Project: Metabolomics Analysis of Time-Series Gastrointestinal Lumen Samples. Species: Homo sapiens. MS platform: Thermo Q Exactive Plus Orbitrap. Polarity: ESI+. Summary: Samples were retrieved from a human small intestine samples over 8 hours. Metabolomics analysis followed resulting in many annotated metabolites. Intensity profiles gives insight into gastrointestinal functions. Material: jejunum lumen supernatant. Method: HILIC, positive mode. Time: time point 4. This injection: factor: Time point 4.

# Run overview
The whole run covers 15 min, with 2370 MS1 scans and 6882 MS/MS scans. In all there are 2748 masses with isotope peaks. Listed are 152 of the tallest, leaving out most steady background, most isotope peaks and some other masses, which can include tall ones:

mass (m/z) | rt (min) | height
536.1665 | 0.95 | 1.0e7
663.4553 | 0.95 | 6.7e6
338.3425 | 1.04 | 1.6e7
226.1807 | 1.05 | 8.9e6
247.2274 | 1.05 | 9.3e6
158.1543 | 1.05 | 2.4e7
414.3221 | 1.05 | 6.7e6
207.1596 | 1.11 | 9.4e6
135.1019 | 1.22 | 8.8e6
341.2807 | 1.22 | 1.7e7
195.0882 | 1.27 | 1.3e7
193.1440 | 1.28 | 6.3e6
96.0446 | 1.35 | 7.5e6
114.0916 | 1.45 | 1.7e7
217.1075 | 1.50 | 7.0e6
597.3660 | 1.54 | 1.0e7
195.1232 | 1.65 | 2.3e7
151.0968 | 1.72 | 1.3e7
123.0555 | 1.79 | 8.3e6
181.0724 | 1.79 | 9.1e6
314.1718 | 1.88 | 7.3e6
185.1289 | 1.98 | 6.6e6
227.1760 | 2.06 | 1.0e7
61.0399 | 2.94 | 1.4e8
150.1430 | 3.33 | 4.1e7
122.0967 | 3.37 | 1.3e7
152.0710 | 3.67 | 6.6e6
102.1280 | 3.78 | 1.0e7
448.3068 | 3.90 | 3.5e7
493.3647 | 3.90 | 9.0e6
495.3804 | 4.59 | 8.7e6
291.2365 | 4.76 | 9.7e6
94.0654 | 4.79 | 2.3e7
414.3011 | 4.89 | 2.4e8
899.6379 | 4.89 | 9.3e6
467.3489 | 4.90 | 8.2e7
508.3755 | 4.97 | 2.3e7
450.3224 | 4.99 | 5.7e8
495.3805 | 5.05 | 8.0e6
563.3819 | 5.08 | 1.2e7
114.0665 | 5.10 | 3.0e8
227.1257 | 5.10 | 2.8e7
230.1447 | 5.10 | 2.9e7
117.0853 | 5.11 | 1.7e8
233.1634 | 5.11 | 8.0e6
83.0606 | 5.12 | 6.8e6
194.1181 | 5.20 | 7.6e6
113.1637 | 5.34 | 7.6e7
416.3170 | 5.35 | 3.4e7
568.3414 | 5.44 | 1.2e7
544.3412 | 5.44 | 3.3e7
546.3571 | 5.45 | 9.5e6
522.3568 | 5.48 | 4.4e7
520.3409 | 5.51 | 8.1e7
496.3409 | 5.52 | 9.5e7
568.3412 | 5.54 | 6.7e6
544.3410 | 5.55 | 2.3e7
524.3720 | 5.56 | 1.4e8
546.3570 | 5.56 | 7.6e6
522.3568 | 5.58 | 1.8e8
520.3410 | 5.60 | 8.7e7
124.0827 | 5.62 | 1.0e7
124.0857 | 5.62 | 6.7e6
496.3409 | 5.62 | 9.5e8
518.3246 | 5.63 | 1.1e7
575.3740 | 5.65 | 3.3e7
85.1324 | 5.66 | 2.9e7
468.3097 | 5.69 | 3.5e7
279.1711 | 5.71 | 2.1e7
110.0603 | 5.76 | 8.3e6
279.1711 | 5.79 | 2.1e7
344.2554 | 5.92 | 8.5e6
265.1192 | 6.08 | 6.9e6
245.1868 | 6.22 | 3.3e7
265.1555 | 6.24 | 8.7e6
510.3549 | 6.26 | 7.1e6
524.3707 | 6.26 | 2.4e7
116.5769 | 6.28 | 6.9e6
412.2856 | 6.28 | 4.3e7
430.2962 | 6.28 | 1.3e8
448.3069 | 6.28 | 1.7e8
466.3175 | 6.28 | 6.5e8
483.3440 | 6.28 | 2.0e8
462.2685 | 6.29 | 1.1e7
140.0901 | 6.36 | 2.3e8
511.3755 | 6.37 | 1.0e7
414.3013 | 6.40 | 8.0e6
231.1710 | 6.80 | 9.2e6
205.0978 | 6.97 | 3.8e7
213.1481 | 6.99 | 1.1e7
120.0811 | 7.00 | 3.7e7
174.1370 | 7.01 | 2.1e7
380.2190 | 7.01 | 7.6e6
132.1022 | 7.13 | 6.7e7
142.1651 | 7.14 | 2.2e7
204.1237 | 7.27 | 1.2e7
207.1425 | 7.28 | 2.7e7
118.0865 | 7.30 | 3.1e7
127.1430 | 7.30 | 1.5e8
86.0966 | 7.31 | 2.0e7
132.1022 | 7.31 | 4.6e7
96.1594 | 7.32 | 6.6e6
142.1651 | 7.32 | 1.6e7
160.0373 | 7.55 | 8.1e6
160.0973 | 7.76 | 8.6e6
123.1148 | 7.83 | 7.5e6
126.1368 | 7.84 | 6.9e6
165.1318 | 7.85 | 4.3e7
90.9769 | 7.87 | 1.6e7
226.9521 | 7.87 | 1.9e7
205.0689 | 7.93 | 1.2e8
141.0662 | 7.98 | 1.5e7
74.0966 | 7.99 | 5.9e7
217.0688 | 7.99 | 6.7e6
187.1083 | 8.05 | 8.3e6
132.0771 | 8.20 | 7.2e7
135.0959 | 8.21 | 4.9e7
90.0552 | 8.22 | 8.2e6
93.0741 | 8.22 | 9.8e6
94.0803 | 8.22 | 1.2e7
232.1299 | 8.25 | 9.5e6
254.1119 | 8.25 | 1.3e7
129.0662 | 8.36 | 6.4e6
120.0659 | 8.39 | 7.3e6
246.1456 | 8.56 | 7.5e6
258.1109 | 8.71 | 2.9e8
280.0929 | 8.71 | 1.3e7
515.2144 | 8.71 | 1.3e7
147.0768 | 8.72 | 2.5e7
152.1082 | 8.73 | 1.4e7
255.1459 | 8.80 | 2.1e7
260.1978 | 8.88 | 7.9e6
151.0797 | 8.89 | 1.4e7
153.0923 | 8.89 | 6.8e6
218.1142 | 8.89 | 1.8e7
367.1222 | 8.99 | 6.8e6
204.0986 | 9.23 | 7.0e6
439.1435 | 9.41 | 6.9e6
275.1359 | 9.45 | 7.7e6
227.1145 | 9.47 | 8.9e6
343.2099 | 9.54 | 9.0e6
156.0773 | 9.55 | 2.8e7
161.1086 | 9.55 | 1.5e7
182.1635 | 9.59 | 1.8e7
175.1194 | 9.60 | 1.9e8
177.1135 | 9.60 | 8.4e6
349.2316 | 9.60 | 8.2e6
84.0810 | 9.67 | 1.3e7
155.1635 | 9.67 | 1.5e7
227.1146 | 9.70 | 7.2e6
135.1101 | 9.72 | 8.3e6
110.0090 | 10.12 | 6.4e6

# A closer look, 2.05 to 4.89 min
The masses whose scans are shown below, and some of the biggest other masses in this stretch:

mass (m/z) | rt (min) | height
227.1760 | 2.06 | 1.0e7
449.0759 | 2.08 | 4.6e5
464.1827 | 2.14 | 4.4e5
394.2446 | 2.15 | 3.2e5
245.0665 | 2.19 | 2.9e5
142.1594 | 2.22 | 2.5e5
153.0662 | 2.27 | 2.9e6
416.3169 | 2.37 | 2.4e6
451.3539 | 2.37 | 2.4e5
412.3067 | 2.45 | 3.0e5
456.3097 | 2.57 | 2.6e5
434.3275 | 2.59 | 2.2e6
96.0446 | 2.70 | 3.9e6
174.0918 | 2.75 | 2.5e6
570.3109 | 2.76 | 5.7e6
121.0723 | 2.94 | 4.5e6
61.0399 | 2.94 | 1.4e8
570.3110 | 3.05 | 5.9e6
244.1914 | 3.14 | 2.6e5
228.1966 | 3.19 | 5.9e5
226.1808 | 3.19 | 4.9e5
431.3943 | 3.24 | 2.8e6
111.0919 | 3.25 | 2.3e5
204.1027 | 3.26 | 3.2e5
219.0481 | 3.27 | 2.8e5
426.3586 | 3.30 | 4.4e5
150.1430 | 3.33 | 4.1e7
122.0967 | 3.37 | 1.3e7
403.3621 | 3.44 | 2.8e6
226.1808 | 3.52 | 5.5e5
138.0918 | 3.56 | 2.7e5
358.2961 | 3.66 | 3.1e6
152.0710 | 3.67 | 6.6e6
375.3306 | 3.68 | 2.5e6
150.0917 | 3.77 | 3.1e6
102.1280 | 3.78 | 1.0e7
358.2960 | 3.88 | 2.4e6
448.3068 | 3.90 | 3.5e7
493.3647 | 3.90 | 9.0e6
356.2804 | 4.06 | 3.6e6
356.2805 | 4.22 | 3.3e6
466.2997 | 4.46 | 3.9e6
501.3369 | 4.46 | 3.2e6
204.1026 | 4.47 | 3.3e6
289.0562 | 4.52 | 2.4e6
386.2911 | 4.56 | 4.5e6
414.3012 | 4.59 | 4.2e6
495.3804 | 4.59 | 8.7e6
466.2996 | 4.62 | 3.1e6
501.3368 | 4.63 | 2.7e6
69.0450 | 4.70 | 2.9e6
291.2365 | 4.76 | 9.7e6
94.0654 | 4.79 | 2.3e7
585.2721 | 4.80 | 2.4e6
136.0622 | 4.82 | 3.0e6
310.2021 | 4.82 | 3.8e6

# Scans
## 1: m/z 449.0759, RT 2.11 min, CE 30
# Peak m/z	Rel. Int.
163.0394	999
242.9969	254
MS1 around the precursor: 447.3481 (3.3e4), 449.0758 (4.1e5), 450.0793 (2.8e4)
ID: Candidate ion formulas, none certain: C20H18ClN2O8+, score 0.16.

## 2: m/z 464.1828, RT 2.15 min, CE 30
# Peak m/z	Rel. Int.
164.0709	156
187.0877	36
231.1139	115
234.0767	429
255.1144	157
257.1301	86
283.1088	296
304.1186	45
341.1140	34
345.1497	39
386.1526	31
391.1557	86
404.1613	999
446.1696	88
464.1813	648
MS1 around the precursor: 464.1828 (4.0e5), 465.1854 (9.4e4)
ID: Ion C25H26N3O6+, likely [M+H]+ of C25H25N3O6; structure open. Likely class: Tetrapyrroles and derivatives.
Fragment ions: 164.0709 C9H10NO2+; 231.1139 C13H15N2O2+; 234.0767 C12H12NO4+; 255.1144 C15H15N2O2+; 257.1301 C15H17N2O2+; 283.1088 C16H15N2O3+; 304.1186 C16H18NO5+; 391.1557 C24H23O5+ (loss of CH3N3O); 404.1613 C23H22N3O4+ (loss of C2H4O2); 464.1813 C25H26N3O6+ precursor

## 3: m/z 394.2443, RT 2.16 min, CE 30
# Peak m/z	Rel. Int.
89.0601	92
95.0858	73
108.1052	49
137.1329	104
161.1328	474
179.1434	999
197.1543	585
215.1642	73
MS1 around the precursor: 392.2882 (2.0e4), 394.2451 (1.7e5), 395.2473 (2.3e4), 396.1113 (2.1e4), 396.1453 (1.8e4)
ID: Ion C18H36NO8+, likely [M+NH4]+ of C18H32O8; structure open.
Fragment ions: 89.0601 C4H9O2+; 95.0858 C7H11+; 137.1329 C10H17+; 161.1328 C12H17+; 179.1434 C12H19O+; 197.1543 C12H21O2+; 215.1642 C12H23O3+

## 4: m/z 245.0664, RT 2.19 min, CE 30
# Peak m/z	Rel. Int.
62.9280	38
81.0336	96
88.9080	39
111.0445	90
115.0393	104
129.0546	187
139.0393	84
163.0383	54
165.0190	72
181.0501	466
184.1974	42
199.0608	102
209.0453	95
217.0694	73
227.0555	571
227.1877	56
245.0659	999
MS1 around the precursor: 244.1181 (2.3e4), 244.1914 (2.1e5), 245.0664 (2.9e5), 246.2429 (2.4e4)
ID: The ion is C10H13O7+.
Fragment ions: 81.0336 C5H5O+; 111.0445 C6H7O2+; 115.0393 C5H7O3+; 129.0546 C6H9O3+; 139.0393 C7H7O3+; 165.0190 C8H5O4+; 181.0501 C9H9O4+ (loss of CH2O2 + H2O); 199.0608 C9H11O5+ (loss of CH2O2); 209.0453 C10H9O5+ (loss of 2 H2O); 227.0555 C10H11O6+ (loss of H2O); 245.0659 C10H13O7+ precursor

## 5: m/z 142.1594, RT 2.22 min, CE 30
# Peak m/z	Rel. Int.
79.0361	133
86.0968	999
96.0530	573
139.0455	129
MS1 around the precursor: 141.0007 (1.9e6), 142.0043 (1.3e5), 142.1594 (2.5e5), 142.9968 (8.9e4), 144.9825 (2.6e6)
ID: The ion is C9H20N+.
Fragment ions: 86.0968 C5H12N+ (loss of C4H8)

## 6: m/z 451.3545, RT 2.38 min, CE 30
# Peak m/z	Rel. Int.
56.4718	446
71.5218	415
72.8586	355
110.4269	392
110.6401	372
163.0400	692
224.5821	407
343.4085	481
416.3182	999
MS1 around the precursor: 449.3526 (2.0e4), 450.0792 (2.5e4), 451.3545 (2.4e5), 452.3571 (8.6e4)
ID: [M+NH4]+ of C26H43NO4; a weak lead is Glycolithocholic acid, CC(CCC(=O)NCC(=O)O)C1CCC2C3CCC4CC(O)CCC4(C)C3CCC12C or something close to it. Much of the strong signal is not assigned to this ion.

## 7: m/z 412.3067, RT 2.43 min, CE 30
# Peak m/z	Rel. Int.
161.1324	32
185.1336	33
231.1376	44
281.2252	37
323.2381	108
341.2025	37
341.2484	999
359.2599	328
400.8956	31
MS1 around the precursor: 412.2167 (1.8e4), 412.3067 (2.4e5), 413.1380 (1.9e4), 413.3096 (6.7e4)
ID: Tentatively Norcholic acid, CC(CC(=O)O)C1CCC2C3C(O)CC4CC(O)CCC4(C)C3CC(O)C12C (C23H38O5, [M+NH4]+).
Fragment ions: 323.2381 C23H31O+; 341.2484 C23H33O2+; 359.2599 C23H35O3+ (loss of 2 H2O + NH3)
Structure candidates for C23H38O5 [M+NH4]+, most likely first: Norcholic acid, CC(CC(=O)O)C1CCC2C3C(O)CC4CC(O)CCC4(C)C3CC(O)C12C 0.61; Noravicholic acid, CC(CC(=O)O)C1C(O)CC2C3C(O)CC4CC(O)CCC4(C)C3CCC21C 0.08; CC(CCC(=O)O)C1CCC2C1C(O)CC1C2C(O)CC2CC(O)CCC21C 0.05; CC12CCC(O)CC1CC(O)C1C2CC(O)C2(C)C(CCCC(=O)O)CCC12 0.03; CC(CCC(=O)O)C1CCC2C3C(O)CC4CC(O)CCC4C3CC(O)C12C 0.03; other 0.20

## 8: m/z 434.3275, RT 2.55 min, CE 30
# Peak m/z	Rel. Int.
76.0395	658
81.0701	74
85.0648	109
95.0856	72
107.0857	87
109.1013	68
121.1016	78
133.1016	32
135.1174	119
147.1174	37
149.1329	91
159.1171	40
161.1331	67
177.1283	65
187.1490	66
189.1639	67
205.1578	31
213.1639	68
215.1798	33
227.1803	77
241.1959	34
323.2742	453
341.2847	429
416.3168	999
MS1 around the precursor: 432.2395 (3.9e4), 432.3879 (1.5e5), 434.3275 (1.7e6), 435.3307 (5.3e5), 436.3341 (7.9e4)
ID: Level 2: Glycolithocholic acid | C26H43NO4 | [M+H]+ | CC(CCC(=O)NCC(=O)O)C1CCC2C3CCC4CC(O)CCC4(C)C3CCC12C.
Fragment ions: 76.0395 C2H6NO2+; 81.0701 C6H9+; 85.0648 C5H9O+; 95.0856 C7H11+; 107.0857 C8H11+; 109.1013 C8H13+; 121.1016 C9H13+; 133.1016 C10H13+; 135.1174 C10H15+; 147.1174 C11H15+; 149.1329 C11H17+; 159.1171 C12H15+; 161.1331 C12H17+; 187.1490 C14H19+; 189.1639 C14H21+; 213.1639 C16H21+; 215.1798 C16H23+; 227.1803 C17H23+; 241.1959 C18H25+; 323.2742 C24H35+; 341.2847 C24H37O+ (loss of C2H7NO3); 416.3168 C26H42NO3+ (loss of H2O)

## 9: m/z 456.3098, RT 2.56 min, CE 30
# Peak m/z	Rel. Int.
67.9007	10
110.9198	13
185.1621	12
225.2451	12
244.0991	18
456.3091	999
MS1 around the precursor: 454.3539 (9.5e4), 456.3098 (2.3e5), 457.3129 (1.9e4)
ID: Comes out with scan 8, and the two masses fit one molecule, C26H43NO4, as [M+H]+ there and [M+Na]+ here. That would make the ion C26H43NNaO4+.

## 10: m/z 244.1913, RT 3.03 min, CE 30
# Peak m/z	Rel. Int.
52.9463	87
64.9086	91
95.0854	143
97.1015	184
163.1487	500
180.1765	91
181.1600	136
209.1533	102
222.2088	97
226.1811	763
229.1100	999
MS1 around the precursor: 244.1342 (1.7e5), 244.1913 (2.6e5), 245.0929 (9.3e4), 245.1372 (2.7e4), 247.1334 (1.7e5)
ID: Best ion formula, uncertain: C13H26NO3+.
Fragment ions: 95.0854 C7H11+; 97.1015 C7H13+; 163.1487 C12H19+; 181.1600 C12H21O+ (loss of CH5NO2); 209.1533 C13H21O2+ (loss of H2O + NH3); 226.1811 C13H24NO2+ (loss of H2O)
Structure candidates for C13H25NO3 [M+H]+, most likely first: 12-formamidododecanoic acid, O=CNCCCCCCCCCCCC(=O)O 0.09; N-Undecanoylglycine, CCCCCCCCCCC(=O)NCC(=O)O 0.03; other 0.88

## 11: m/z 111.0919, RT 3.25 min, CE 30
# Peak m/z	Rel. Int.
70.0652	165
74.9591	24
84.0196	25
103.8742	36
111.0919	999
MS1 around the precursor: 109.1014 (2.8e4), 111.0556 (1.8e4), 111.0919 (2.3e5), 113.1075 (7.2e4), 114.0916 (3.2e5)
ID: The ion is C6H11N2+.
Fragment ions: 70.0652 C4H8N+ (loss of C2H3N); 111.0919 C6H11N2+ precursor

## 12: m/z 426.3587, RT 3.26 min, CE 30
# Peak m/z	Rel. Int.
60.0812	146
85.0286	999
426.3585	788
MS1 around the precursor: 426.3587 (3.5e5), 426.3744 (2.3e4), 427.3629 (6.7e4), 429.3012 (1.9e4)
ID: The ion is C25H48NO4+.
Fragment ions: 60.0812 C3H10N+; 85.0286 C4H5O2+; 426.3585 C25H48NO4+ precursor

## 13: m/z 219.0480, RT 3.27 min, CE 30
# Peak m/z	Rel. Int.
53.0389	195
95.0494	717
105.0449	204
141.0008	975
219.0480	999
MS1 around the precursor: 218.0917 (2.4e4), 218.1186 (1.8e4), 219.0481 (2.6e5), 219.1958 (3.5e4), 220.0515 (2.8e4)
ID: The ion is C12H11O2S+.
Fragment ions: 53.0389 C4H5+; 95.0494 C6H7O+; 141.0008 C6H5O2S+ (loss of C6H6); 219.0480 C12H11O2S+ precursor

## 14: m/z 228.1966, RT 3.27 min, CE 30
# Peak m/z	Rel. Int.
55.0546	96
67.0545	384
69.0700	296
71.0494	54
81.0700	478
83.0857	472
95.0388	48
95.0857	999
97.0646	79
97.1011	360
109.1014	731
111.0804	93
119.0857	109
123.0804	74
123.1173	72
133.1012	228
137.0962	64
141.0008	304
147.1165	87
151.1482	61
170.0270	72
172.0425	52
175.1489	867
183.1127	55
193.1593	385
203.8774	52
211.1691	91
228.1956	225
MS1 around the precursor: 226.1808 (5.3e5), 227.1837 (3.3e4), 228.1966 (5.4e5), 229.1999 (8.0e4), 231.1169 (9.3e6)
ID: The ion is C13H26NO2+.
Fragment ions: 55.0546 C4H7+; 67.0545 C5H7+; 69.0700 C5H9+; 71.0494 C4H7O+; 81.0700 C6H9+; 83.0857 C6H11+; 95.0857 C7H11+; 97.0646 C6H9O+; 97.1011 C7H13+; 109.1014 C8H13+; 111.0804 C7H11O+; 119.0857 C9H11+; 123.0804 C8H11O+; 123.1173 C9H15+; 133.1012 C10H13+; 147.1165 C11H15+; 151.1482 C11H19+ (loss of C2H7NO2); 175.1489 C13H19+ (loss of 2 H2O + NH3); 193.1593 C13H21O+ (loss of H2O + NH3); 211.1691 C13H23O2+ (loss of NH3); 228.1956 C13H26NO2+ precursor

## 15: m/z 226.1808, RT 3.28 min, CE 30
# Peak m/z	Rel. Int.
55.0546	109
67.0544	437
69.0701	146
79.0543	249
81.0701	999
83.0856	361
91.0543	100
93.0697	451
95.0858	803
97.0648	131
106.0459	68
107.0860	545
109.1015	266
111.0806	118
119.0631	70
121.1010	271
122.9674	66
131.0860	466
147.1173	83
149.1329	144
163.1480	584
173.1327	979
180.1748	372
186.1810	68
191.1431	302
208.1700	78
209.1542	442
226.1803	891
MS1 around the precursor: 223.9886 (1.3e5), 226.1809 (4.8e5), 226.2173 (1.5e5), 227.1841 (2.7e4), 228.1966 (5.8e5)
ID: The ion is C13H24NO2+.
Fragment ions: 55.0546 C4H7+; 67.0544 C5H7+; 69.0701 C5H9+; 79.0543 C6H7+; 81.0701 C6H9+; 83.0856 C6H11+; 91.0543 C7H7+; 93.0697 C7H9+; 95.0858 C7H11+; 97.0648 C6H9O+; 107.0860 C8H11+; 109.1015 C8H13+; 111.0806 C7H11O+; 121.1010 C9H13+; 131.0860 C10H11+; 147.1173 C11H15+; 149.1329 C11H17+ (loss of C2H7NO2); 163.1480 C12H19+ (loss of CH5NO2); 173.1327 C13H17+ (loss of 2 H2O + NH3); 180.1748 C12H22N+ (loss of CH2O2); 191.1431 C13H19O+ (loss of H2O + NH3); 208.1700 C13H22NO+ (loss of H2O); 209.1542 C13H21O2+ (loss of NH3); 226.1803 C13H24NO2+ precursor

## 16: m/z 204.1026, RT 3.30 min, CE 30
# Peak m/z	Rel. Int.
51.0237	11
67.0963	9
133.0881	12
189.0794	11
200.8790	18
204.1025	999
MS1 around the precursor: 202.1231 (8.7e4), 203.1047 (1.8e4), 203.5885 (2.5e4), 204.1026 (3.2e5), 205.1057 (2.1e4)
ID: Best ion formula, uncertain: C12H14NO2+.
Fragment ions: 51.0237 C4H3+; 189.0794 C11H11NO2+•; 204.1025 C12H14NO2+ precursor
Structure candidates for C12H13NO2 [M+H]+, most likely first: 7-(Dimethylamino)-4-methylcoumarin, Cc1cc(=O)oc2cc(N(C)C)ccc12 0.34; other 0.66

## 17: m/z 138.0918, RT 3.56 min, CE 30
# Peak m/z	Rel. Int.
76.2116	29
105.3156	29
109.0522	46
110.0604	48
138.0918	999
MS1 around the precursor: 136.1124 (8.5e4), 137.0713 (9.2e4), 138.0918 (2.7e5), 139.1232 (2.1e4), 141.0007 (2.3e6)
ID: Ion C8H12NO+, likely [M+H]+ of C8H11NO; structure open.
Fragment ions: 109.0522 C6H7NO+•; 110.0604 C6H8NO+ (loss of C2H4); 138.0918 C8H12NO+ precursor
Structure candidates for C8H11NO [M+H]+, most likely first: p-phenetidine, CCOc1ccc(N)cc1 0.11; 4-(ethylamino)phenol, CCNc1ccc(O)cc1 0.05; 2-(ethylamino)phenol, CCNc1ccccc1O 0.03; other 0.81

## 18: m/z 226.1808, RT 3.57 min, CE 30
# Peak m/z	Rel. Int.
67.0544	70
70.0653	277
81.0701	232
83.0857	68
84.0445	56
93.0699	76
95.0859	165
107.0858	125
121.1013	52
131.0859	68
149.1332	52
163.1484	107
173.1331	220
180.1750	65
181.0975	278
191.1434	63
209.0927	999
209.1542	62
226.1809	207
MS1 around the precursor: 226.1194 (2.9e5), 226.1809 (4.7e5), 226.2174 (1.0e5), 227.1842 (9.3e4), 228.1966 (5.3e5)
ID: The ion is C13H24NO2+. A better scan would help confirm this.

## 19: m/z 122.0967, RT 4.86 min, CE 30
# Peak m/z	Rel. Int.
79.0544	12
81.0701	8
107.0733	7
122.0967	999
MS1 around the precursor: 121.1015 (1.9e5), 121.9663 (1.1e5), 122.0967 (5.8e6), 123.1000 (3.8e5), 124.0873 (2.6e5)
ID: The ion is C8H12N+.
Fragment ions: 79.0544 C6H7+ (loss of C2H5N); 81.0701 C6H9+ (loss of C2H3N); 107.0733 C7H9N+•; 122.0967 C8H12N+ precursor

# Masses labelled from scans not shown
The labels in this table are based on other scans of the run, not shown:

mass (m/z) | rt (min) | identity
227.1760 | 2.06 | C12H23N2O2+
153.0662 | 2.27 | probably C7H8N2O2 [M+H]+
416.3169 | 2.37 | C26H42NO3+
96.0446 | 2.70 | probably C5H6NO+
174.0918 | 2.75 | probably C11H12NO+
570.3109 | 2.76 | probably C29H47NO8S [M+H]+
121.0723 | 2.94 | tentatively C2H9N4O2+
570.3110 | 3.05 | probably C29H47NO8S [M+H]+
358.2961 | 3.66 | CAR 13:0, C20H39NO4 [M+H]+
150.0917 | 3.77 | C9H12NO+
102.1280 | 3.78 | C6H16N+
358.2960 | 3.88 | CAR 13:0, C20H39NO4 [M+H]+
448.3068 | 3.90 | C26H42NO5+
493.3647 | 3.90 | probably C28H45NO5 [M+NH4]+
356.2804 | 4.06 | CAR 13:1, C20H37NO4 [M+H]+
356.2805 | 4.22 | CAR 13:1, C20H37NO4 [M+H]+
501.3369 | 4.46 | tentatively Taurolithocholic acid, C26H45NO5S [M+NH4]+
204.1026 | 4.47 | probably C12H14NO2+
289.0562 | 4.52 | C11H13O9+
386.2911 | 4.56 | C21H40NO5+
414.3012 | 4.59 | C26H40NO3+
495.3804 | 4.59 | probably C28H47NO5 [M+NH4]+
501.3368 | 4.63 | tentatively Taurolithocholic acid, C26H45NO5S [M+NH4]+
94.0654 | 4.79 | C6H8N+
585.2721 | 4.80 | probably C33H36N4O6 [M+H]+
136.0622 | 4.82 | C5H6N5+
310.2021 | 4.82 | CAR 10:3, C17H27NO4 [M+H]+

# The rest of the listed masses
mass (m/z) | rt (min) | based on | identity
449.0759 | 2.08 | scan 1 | no label
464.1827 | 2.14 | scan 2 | probably C25H25N3O6 [M+H]+
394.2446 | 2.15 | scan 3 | probably C18H32O8 [M+NH4]+
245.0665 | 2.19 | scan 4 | C10H13O7+
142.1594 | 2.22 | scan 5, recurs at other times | C9H20N+ (perhaps background, or a peak's tail)
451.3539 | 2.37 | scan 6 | tentatively Glycolithocholic acid or an isomer, C26H43NO4 [M+NH4]+ (the spectrum may be mixed)
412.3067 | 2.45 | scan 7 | tentatively Norcholic acid, C23H38O5 [M+NH4]+
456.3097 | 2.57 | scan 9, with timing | probably [M+Na]+ of the molecule that gives 434.3275 (putatively Glycolithocholic acid)
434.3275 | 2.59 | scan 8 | putatively Glycolithocholic acid, C26H43NO4 [M+H]+
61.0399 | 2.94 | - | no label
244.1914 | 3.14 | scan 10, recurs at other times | tentatively C13H26NO3+ (perhaps background, or a peak's tail)
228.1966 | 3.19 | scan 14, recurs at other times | C13H26NO2+ (perhaps background, or a peak's tail)
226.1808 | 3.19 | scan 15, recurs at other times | C13H24NO2+ (perhaps background, or a peak's tail)
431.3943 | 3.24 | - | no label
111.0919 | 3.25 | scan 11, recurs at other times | C6H11N2+ (perhaps background, or a peak's tail)
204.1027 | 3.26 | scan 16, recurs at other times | tentatively C12H14NO2+ (perhaps background, or a peak's tail)
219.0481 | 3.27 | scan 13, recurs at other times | C12H11O2S+ (perhaps background, or a peak's tail)
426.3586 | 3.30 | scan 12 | C25H48NO4+
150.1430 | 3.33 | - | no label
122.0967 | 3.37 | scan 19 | C8H12N+
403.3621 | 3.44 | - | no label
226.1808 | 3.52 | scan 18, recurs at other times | probably C13H24NO2+ (perhaps background, or a peak's tail)
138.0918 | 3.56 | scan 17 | probably C8H11NO [M+H]+
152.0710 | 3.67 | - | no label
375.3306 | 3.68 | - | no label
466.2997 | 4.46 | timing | probably [M+H-H2O]+ of the molecule that gives 501.3369 (tentatively Taurolithocholic acid)
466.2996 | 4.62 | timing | probably [M+H-H2O]+ of the molecule that gives 501.3368 (tentatively Taurolithocholic acid)
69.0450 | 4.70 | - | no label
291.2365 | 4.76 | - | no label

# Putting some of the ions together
- At 2.59 min, 2 masses probably come from one molecule, putatively Glycolithocholic acid (C26H43NO4): 434.3275 [M+H]+ and 456.3097 [M+Na]+.
- At 4.46 min, 2 masses probably come from one molecule, tentatively Taurolithocholic acid (C26H45NO5S): 501.3369 [M+NH4]+ and 466.2997 [M+H-H2O]+.
- At 4.63 min, 2 masses probably come from one molecule, tentatively Taurolithocholic acid (C26H45NO5S): 501.3368 [M+NH4]+ and 466.2996 [M+H-H2O]+.